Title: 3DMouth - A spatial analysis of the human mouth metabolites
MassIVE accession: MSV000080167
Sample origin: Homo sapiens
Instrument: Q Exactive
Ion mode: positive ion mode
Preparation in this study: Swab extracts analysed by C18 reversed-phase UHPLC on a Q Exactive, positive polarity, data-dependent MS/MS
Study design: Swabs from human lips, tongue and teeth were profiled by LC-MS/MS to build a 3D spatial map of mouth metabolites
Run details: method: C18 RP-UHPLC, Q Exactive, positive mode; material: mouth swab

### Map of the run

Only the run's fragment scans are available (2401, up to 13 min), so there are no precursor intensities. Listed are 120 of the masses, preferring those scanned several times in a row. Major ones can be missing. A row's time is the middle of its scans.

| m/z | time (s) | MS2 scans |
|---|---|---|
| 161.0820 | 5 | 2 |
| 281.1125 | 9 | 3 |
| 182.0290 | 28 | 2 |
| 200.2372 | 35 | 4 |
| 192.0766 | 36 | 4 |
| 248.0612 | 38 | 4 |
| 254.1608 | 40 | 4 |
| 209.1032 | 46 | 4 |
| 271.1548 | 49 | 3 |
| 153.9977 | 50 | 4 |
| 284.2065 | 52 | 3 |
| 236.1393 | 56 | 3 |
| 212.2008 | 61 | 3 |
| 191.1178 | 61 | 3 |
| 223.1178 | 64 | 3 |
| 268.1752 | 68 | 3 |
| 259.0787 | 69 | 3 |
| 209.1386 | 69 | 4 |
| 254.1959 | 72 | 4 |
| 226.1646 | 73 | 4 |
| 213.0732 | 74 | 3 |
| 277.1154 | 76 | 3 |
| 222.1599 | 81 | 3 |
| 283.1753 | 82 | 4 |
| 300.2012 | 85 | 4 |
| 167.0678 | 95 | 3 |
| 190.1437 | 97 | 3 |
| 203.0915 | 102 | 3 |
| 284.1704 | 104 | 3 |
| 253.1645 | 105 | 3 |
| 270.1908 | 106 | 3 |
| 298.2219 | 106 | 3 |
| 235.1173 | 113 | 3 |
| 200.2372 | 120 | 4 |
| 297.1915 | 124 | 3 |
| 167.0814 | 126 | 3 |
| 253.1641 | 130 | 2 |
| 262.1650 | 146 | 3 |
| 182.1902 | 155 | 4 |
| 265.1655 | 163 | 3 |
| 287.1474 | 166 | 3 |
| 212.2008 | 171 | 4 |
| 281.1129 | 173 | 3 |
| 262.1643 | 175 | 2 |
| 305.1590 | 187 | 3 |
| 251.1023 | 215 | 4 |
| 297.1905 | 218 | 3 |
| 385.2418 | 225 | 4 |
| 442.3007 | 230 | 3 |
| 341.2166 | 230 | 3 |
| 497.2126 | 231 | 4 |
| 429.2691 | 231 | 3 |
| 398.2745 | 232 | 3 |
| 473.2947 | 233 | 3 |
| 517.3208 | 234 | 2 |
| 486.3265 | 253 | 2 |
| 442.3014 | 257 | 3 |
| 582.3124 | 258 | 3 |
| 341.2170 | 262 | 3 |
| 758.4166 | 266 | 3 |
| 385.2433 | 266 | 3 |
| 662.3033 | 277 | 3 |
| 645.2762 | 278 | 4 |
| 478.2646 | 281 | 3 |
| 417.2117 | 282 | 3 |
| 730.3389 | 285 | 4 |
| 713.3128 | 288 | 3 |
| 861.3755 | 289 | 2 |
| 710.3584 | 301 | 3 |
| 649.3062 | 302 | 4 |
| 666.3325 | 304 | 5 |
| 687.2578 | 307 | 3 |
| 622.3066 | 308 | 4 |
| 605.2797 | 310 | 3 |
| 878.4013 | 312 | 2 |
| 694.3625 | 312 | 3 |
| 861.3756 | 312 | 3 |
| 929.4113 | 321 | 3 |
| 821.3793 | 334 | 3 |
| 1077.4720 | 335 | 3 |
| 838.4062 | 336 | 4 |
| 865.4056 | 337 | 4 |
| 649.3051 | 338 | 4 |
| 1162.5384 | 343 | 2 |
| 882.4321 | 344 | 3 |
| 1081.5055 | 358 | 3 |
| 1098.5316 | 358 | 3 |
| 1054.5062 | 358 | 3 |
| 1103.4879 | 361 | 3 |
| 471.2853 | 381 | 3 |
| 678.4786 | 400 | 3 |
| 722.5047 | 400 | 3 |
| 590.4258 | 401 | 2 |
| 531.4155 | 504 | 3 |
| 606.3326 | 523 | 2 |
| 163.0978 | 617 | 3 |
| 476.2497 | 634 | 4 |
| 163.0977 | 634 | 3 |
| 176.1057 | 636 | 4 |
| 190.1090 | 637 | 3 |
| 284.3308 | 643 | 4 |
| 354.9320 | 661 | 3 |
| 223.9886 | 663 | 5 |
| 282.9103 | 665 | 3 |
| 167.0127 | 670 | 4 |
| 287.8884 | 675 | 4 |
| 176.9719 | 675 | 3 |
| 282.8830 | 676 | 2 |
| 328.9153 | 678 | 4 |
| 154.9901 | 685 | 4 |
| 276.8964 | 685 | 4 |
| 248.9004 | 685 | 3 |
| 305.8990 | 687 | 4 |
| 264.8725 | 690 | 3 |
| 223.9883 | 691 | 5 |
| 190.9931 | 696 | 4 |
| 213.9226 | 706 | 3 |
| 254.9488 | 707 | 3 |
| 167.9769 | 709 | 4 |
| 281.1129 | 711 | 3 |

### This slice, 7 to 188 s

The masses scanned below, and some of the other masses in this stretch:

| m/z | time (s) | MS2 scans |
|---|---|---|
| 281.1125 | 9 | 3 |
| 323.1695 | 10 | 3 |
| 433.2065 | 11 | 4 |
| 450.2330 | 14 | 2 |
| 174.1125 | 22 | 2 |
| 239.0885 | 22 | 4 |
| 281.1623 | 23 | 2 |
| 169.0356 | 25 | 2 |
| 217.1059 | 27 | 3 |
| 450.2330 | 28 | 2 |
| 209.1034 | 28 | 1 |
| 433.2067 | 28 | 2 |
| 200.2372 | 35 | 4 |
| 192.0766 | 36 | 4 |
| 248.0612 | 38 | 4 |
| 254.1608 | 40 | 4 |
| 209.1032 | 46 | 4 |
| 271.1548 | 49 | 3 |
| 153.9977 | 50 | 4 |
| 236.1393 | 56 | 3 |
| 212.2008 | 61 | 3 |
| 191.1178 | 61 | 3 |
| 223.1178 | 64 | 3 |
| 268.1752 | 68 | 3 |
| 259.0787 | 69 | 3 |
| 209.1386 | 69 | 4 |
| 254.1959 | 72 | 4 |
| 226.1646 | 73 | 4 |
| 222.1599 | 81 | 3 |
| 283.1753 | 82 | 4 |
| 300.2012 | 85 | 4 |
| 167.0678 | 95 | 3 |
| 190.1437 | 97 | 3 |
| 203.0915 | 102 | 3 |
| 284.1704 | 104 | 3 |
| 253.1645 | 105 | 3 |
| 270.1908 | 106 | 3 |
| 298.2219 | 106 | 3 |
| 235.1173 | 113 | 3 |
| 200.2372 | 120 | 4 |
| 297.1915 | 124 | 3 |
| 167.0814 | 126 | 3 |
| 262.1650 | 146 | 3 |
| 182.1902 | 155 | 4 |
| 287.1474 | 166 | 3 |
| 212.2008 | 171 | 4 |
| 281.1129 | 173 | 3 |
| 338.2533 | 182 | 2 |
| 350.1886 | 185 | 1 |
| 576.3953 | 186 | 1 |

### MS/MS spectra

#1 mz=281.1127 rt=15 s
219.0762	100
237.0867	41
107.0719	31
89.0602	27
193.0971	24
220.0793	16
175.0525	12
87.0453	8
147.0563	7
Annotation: Best ion formula, uncertain: C13H17N2O5+. This scan alone may not settle the call. Estimated probability 0.66.
Structure candidates for C13H18N2O6 [M+H-H2O]+, most likely first: Cc1ccc(NC(=O)OCCO)cc1NC(=O)OCCO, p=21% | something else, p=79%
Assigned peaks: 87.0453 = C4H7O2+ | 89.0602 = C4H9O2+ | 107.0719 = C4H11O3+ | 147.0563 = C8H7N2O+ | 175.0525 = C9H7N2O2+ | 193.0971 = C10H13N2O2+ | 219.0762 = C11H11N2O3+ | 237.0867 = C11H13N2O4+

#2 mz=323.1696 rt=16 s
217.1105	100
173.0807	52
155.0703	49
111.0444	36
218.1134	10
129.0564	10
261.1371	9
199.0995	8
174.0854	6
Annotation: Ion formula C14H27O8+; adduct and structure open. Estimated probability 0.98. Class: Fatty Acyls.
Assigned peaks: 111.0444 = C6H7O2+ | 129.0564 = C6H9O3+ | 173.0807 = C8H13O4+ | 261.1371 = C12H21O6+

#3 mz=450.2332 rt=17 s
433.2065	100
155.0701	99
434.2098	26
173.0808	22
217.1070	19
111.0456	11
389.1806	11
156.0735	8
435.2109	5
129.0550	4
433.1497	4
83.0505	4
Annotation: Likely 1,4,7,14,17,20-hexaoxacyclohexacosane-8,13,21,26-tetrone, O=C1CCCCC(=O)OCCOCCOC(=O)CCCCC(=O)OCCOCCO1 (C20H32O10, [M+NH4]+). Estimated probability 0.74. Class: Carboxylic acids and derivatives.
Structure candidates for C20H32O10 [M+NH4]+, most likely first: 1,4,7,14,17,20-hexaoxacyclohexacosane-8,13,21,26-tetrone, O=C1CCCCC(=O)OCCOCCOC(=O)CCCCC(=O)OCCOCCO1, p=74% | something else, p=26%
Assigned peaks: 83.0505 = C5H7O+ | 111.0456 = C6H7O2+ | 129.0550 = C6H9O3+ | 173.0808 = C8H13O4+ | 217.1070 = C10H17O5+ | 389.1806 = C18H29O9+ | 433.2065 = C20H33O10+

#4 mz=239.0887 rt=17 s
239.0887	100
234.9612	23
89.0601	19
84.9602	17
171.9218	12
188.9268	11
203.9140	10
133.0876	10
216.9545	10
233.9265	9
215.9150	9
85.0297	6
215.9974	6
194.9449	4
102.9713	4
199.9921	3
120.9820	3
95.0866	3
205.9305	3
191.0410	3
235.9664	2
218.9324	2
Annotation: Likely inorganic or metal-containing ion. This scan alone may not settle the call. Estimated probability 0.78.

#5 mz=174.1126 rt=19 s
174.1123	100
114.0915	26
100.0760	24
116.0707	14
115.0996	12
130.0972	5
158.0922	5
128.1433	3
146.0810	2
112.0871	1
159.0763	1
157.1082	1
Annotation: C8H16NO3+; most likely C8H15NO3 as [M+H]+. No structure assigned. Estimated probability 0.73.
Structure candidates for C8H15NO3 [M+H]+, most likely first: CC(=O)CC(C)NC(C)C(=O)O, p=13% | something else, p=87%
Assigned peaks: 100.0760 = C5H10NO+ | 114.0915 = C6H12NO+ | 116.0707 = C5H10NO2+ | 146.0810 = C6H12NO3+ | 174.1123 = precursor

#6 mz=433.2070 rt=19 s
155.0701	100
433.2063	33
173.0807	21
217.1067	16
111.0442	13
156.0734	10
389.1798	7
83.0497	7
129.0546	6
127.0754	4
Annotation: Tentatively 1,4,7,14,17,20-hexaoxacyclohexacosane-8,13,21,26-tetrone, O=C1CCCCC(=O)OCCOCCOC(=O)CCCCC(=O)OCCOCCO1 (C20H32O10, [M+H]+). Estimated probability 0.67.
Structure candidates for C20H32O10 [M+H]+, most likely first: 1,4,7,14,17,20-hexaoxacyclohexacosane-8,13,21,26-tetrone, O=C1CCCCC(=O)OCCOCCOC(=O)CCCCC(=O)OCCOCCO1, p=67% | something else, p=33%
Assigned peaks: 83.0497 = C5H7O+ | 111.0442 = C6H7O2+ | 127.0754 = C7H11O2+ | 129.0546 = C6H9O3+ | 173.0807 = C8H13O4+ | 217.1067 = C10H17O5+ | 389.1798 = C18H29O9+ | 433.2063 = precursor

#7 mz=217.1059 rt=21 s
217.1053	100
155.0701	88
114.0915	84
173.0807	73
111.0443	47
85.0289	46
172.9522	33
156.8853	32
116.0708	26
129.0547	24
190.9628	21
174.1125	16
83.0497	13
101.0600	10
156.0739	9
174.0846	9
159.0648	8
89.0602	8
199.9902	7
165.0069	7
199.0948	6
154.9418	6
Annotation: [M+H]+ of C10H16O5; a weak lead is Lactone G (AA-DEG), O=C1CCCCC(=O)OCCOCCO1 or something close to it. Estimated probability 0.53.
Structure candidates, most likely first: Lactone G (AA-DEG), O=C1CCCCC(=O)OCCOCCO1 as [M+H]+, p=34% | bis(2-hydroxyethyl) hexanedioate, O=C(CCCCC(=O)OCCO)OCCO as [M+H-H2O]+, p=3% | something else, p=63%
Assigned peaks: 83.0497 = C5H7O+ | 85.0289 = C4H5O2+ | 89.0602 = C4H9O2+ | 101.0600 = C5H9O2+ | 111.0443 = C6H7O2+ | 129.0547 = C6H9O3+ | 159.0648 = C7H11O4+ | 173.0807 = C8H13O4+ | 199.0948 = C10H15O4+ | 217.1053 = precursor

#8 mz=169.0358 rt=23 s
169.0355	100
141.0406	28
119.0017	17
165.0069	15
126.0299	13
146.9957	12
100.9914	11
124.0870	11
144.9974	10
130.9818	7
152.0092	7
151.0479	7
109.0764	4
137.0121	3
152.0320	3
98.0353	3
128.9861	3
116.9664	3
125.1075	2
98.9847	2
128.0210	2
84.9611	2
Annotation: [M+H]+ of C5H4N4O3; a weak lead is Uric acid, O=c1[nH]c(=O)c2[nH]c(O)nc2[nH]1 or something close to it.

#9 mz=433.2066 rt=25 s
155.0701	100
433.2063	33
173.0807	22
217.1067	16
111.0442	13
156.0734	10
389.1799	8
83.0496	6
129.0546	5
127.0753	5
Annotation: Tentatively 1,4,7,14,17,20-hexaoxacyclohexacosane-8,13,21,26-tetrone, O=C1CCCCC(=O)OCCOCCOC(=O)CCCCC(=O)OCCOCCO1 (C20H32O10, [M+H]+). Estimated probability 0.67. Class: Carboxylic acids and derivatives.
Structure candidates for C20H32O10 [M+H]+, most likely first: 1,4,7,14,17,20-hexaoxacyclohexacosane-8,13,21,26-tetrone, O=C1CCCCC(=O)OCCOCCOC(=O)CCCCC(=O)OCCOCCO1, p=67% | something else, p=33%
Assigned peaks: 83.0496 = C5H7O+ | 111.0442 = C6H7O2+ | 127.0753 = C7H11O2+ | 129.0546 = C6H9O3+ | 173.0807 = C8H13O4+ | 217.1067 = C10H17O5+ | 389.1799 = C18H29O9+ | 433.2063 = precursor

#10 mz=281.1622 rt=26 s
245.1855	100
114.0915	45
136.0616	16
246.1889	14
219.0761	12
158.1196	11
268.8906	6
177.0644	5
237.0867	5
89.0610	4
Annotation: Precursor loses HCl to 245.1855. Small ions: 158.1196 C8H16NO2+.

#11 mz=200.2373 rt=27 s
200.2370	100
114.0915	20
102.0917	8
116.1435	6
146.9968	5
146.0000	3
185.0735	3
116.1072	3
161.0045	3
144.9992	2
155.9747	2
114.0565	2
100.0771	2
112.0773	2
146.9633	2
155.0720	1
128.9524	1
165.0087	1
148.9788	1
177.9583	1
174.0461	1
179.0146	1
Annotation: Best ion formula, uncertain: C13H30N+.

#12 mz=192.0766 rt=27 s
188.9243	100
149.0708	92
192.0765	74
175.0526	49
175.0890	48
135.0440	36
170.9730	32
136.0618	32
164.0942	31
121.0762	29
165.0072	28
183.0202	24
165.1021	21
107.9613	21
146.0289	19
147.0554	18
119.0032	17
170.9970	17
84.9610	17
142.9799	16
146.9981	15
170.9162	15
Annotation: C9H10N3O2+; most likely C9H9N3O2 as [M+H]+. No structure assigned. Some main peaks are unassigned, so the spectrum may be mixed.

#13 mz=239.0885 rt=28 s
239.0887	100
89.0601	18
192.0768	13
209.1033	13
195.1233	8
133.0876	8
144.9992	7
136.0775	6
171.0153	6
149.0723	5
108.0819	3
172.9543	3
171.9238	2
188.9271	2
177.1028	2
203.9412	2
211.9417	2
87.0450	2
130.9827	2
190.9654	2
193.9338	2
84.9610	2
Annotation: Ion formula C10H16NaO5+; adduct and structure open. Another ion of the same compound would help confirm this.

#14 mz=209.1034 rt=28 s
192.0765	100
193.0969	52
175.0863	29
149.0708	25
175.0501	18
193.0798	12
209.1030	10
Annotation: C9H13N4O2+; most likely C9H12N4O2 as [M+H]+. No structure assigned. Estimated probability 0.72.
Structure candidates for C9H12N4O2 [M+H]+, most likely first: [3-(carbamoylamino)-4-methylphenyl]urea, Cc1ccc(NC(N)=O)cc1NC(N)=O, p=41% | [3-(carbamoylamino)-2-methylphenyl]urea, Cc1c(NC(N)=O)cccc1NC(N)=O, p=3% | something else, p=56%
Assigned peaks: 149.0708 = C8H9N2O+ | 192.0765 = C9H10N3O2+ | 209.1030 = precursor

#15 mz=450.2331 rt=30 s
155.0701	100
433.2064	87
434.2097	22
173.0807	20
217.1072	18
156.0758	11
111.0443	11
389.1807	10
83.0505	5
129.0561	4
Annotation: Likely 1,4,7,14,17,20-hexaoxacyclohexacosane-8,13,21,26-tetrone, O=C1CCCCC(=O)OCCOCCOC(=O)CCCCC(=O)OCCOCCO1 (C20H32O10, [M+NH4]+). Estimated probability 0.74. Class: Carboxylic acids and derivatives.
Structure candidates for C20H32O10 [M+NH4]+, most likely first: 1,4,7,14,17,20-hexaoxacyclohexacosane-8,13,21,26-tetrone, O=C1CCCCC(=O)OCCOCCOC(=O)CCCCC(=O)OCCOCCO1, p=74% | something else, p=26%
Assigned peaks: 83.0505 = C5H7O+ | 111.0443 = C6H7O2+ | 129.0561 = C6H9O3+ | 173.0807 = C8H13O4+ | 217.1072 = C10H17O5+ | 389.1807 = C18H29O9+ | 433.2064 = C20H33O10+

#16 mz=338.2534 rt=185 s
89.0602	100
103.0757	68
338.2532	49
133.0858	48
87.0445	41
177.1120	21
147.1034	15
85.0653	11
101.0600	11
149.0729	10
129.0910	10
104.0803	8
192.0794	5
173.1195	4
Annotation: Best ion formula, uncertain: C16H36NO6+. Estimated probability 0.57.
Structure candidates for C16H32O6 [M+NH4]+, most likely first: C=CCOCCOCCOCCOCCOCCOC(C)C, p=13% | C=CCOCCOCCOCCOCCOCCOCCC (in silico), p=9% | something else, p=78%
Assigned peaks: 85.0653 = C5H9O+ | 87.0445 = C4H7O2+ | 89.0602 = C4H9O2+ | 101.0600 = C5H9O2+ | 103.0757 = C5H11O2+ | 129.0910 = C7H13O2+ | 147.1034 = C7H15O3+ | 173.1195 = C9H17O3+ | 177.1120 = C8H17O4+ | 338.2532 = precursor

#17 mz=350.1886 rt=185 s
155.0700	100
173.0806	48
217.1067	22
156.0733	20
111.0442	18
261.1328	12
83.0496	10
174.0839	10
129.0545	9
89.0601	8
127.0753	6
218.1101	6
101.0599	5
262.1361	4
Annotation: Best ion formula, uncertain: C16H29O8+. What was isolated is the M+1 isotope of that ion. Estimated probability 0.79.

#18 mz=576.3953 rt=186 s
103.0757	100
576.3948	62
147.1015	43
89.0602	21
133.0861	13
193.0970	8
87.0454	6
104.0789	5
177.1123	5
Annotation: C26H58NO12+; most likely C26H54O12 as [M+NH4]+. No structure assigned. Estimated probability 0.76. Class: Organooxygen compounds.
Structure candidates for C26H54O12 [M+NH4]+, most likely first: COCCOCCOCCOCCOCCOCCOCCOCCOCCOCCOCCOC(C)C, p=47% | CCCOCCOCCOCCOCCOCCOCCOCCOCCOCCOCCOCCOC, p=10% | CCOCCOCCOCCOCCOCCOCCOCCOCCOCCOCCOCCOCC, p=3% | something else, p=40%
Assigned peaks: 87.0454 = C4H7O2+ | 89.0602 = C4H9O2+ | 103.0757 = C5H11O2+ | 147.1015 = C7H15O3+ | 177.1123 = C8H17O4+ | 576.3948 = precursor

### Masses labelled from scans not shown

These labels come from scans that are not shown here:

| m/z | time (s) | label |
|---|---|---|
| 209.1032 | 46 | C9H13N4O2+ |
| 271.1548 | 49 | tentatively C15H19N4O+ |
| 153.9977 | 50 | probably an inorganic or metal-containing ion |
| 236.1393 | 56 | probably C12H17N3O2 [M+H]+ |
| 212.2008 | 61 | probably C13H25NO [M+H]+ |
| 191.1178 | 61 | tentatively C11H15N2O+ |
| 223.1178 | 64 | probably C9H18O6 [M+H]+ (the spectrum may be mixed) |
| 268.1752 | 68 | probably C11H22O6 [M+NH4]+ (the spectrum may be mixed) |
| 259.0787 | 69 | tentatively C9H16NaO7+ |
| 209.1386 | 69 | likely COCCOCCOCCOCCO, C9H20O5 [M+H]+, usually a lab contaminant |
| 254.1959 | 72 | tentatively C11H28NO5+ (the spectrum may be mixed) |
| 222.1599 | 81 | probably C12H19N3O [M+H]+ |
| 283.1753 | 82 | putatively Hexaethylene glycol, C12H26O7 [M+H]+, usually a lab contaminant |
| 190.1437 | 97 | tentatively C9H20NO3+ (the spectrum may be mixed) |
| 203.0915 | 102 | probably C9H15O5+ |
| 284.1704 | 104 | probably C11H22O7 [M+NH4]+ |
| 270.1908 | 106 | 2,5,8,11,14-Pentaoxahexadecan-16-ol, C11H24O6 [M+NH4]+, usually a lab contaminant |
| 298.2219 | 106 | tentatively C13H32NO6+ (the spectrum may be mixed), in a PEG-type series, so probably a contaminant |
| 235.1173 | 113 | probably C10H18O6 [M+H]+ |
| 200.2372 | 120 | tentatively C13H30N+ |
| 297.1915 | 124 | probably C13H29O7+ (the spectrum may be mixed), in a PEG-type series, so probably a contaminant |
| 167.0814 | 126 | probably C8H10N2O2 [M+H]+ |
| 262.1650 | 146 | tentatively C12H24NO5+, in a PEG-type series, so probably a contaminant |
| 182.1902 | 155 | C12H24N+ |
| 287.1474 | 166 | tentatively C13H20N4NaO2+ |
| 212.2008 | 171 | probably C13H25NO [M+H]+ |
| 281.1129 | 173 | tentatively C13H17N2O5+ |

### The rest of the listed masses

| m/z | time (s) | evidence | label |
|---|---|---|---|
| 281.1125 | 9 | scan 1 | tentatively C13H17N2O5+ |
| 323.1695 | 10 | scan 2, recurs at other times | C14H27O8+ (perhaps background, or a peak's tail) |
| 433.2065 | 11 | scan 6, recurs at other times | tentatively 1,4,7,14,17,20-hexaoxacyclohexacosane-8,13,21,26-tetrone, C20H32O10 [M+H]+, usually a lab contaminant (perhaps background, or a peak's tail) |
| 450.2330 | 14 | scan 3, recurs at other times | likely 1,4,7,14,17,20-hexaoxacyclohexacosane-8,13,21,26-tetrone, C20H32O10 [M+NH4]+, usually a lab contaminant (perhaps background, or a peak's tail) |
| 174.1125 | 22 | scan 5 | probably C8H15NO3 [M+H]+ |
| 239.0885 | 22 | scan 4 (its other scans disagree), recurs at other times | probably an inorganic or metal-containing ion (perhaps background, or a peak's tail) |
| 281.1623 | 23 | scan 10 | unknown |
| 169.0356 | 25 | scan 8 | tentatively Uric acid or an isomer, C5H4N4O3 [M+H]+ |
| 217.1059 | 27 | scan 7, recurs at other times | tentatively Lactone G (AA-DEG) or an isomer, C10H16O5 [M+H]+, usually a lab contaminant (perhaps background, or a peak's tail) |
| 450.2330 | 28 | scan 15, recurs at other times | likely 1,4,7,14,17,20-hexaoxacyclohexacosane-8,13,21,26-tetrone, C20H32O10 [M+NH4]+, usually a lab contaminant (perhaps background, or a peak's tail) |
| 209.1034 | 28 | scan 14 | probably C9H12N4O2 [M+H]+ |
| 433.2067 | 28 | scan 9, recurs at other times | tentatively 1,4,7,14,17,20-hexaoxacyclohexacosane-8,13,21,26-tetrone, C20H32O10 [M+H]+, usually a lab contaminant (perhaps background, or a peak's tail) |
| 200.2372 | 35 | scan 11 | tentatively C13H30N+ |
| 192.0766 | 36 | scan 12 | probably C9H9N3O2 [M+H]+ (the spectrum may be mixed) |
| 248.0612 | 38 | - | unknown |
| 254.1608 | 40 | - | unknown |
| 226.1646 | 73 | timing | probably [M+NH4]+ of the molecule that gives 209.1386 (likely COCCOCCOCCOCCO), usually a lab contaminant |
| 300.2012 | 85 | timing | probably [M+NH4]+ of the molecule that gives 283.1753 (putatively Hexaethylene glycol), usually a lab contaminant |
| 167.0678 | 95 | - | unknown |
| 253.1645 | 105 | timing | probably [M+H]+ of the molecule that gives 270.1908 (2,5,8,11,14-Pentaoxahexadecan-16-ol), usually a lab contaminant |
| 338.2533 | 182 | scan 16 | tentatively C16H36NO6+, in a PEG-type series, so probably a contaminant |
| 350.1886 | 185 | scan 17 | perhaps an isotope peak of C16H29O8+ |
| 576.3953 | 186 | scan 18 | probably C26H54O12 [M+NH4]+ |

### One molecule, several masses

- At 69 s, 2 masses probably come from one molecule, likely COCCOCCOCCOCCO (C9H20O5), usually a lab contaminant: 209.1386 [M+H]+ and 226.1646 [M+NH4]+.
- At 82 s, 2 masses probably come from one molecule, putatively Hexaethylene glycol (C12H26O7), usually a lab contaminant: 283.1753 [M+H]+ and 300.2012 [M+NH4]+.
- At 106 s, 2 masses probably come from one molecule, 2,5,8,11,14-Pentaoxahexadecan-16-ol (C11H24O6), usually a lab contaminant: 270.1908 [M+NH4]+ and 253.1645 [M+H]+.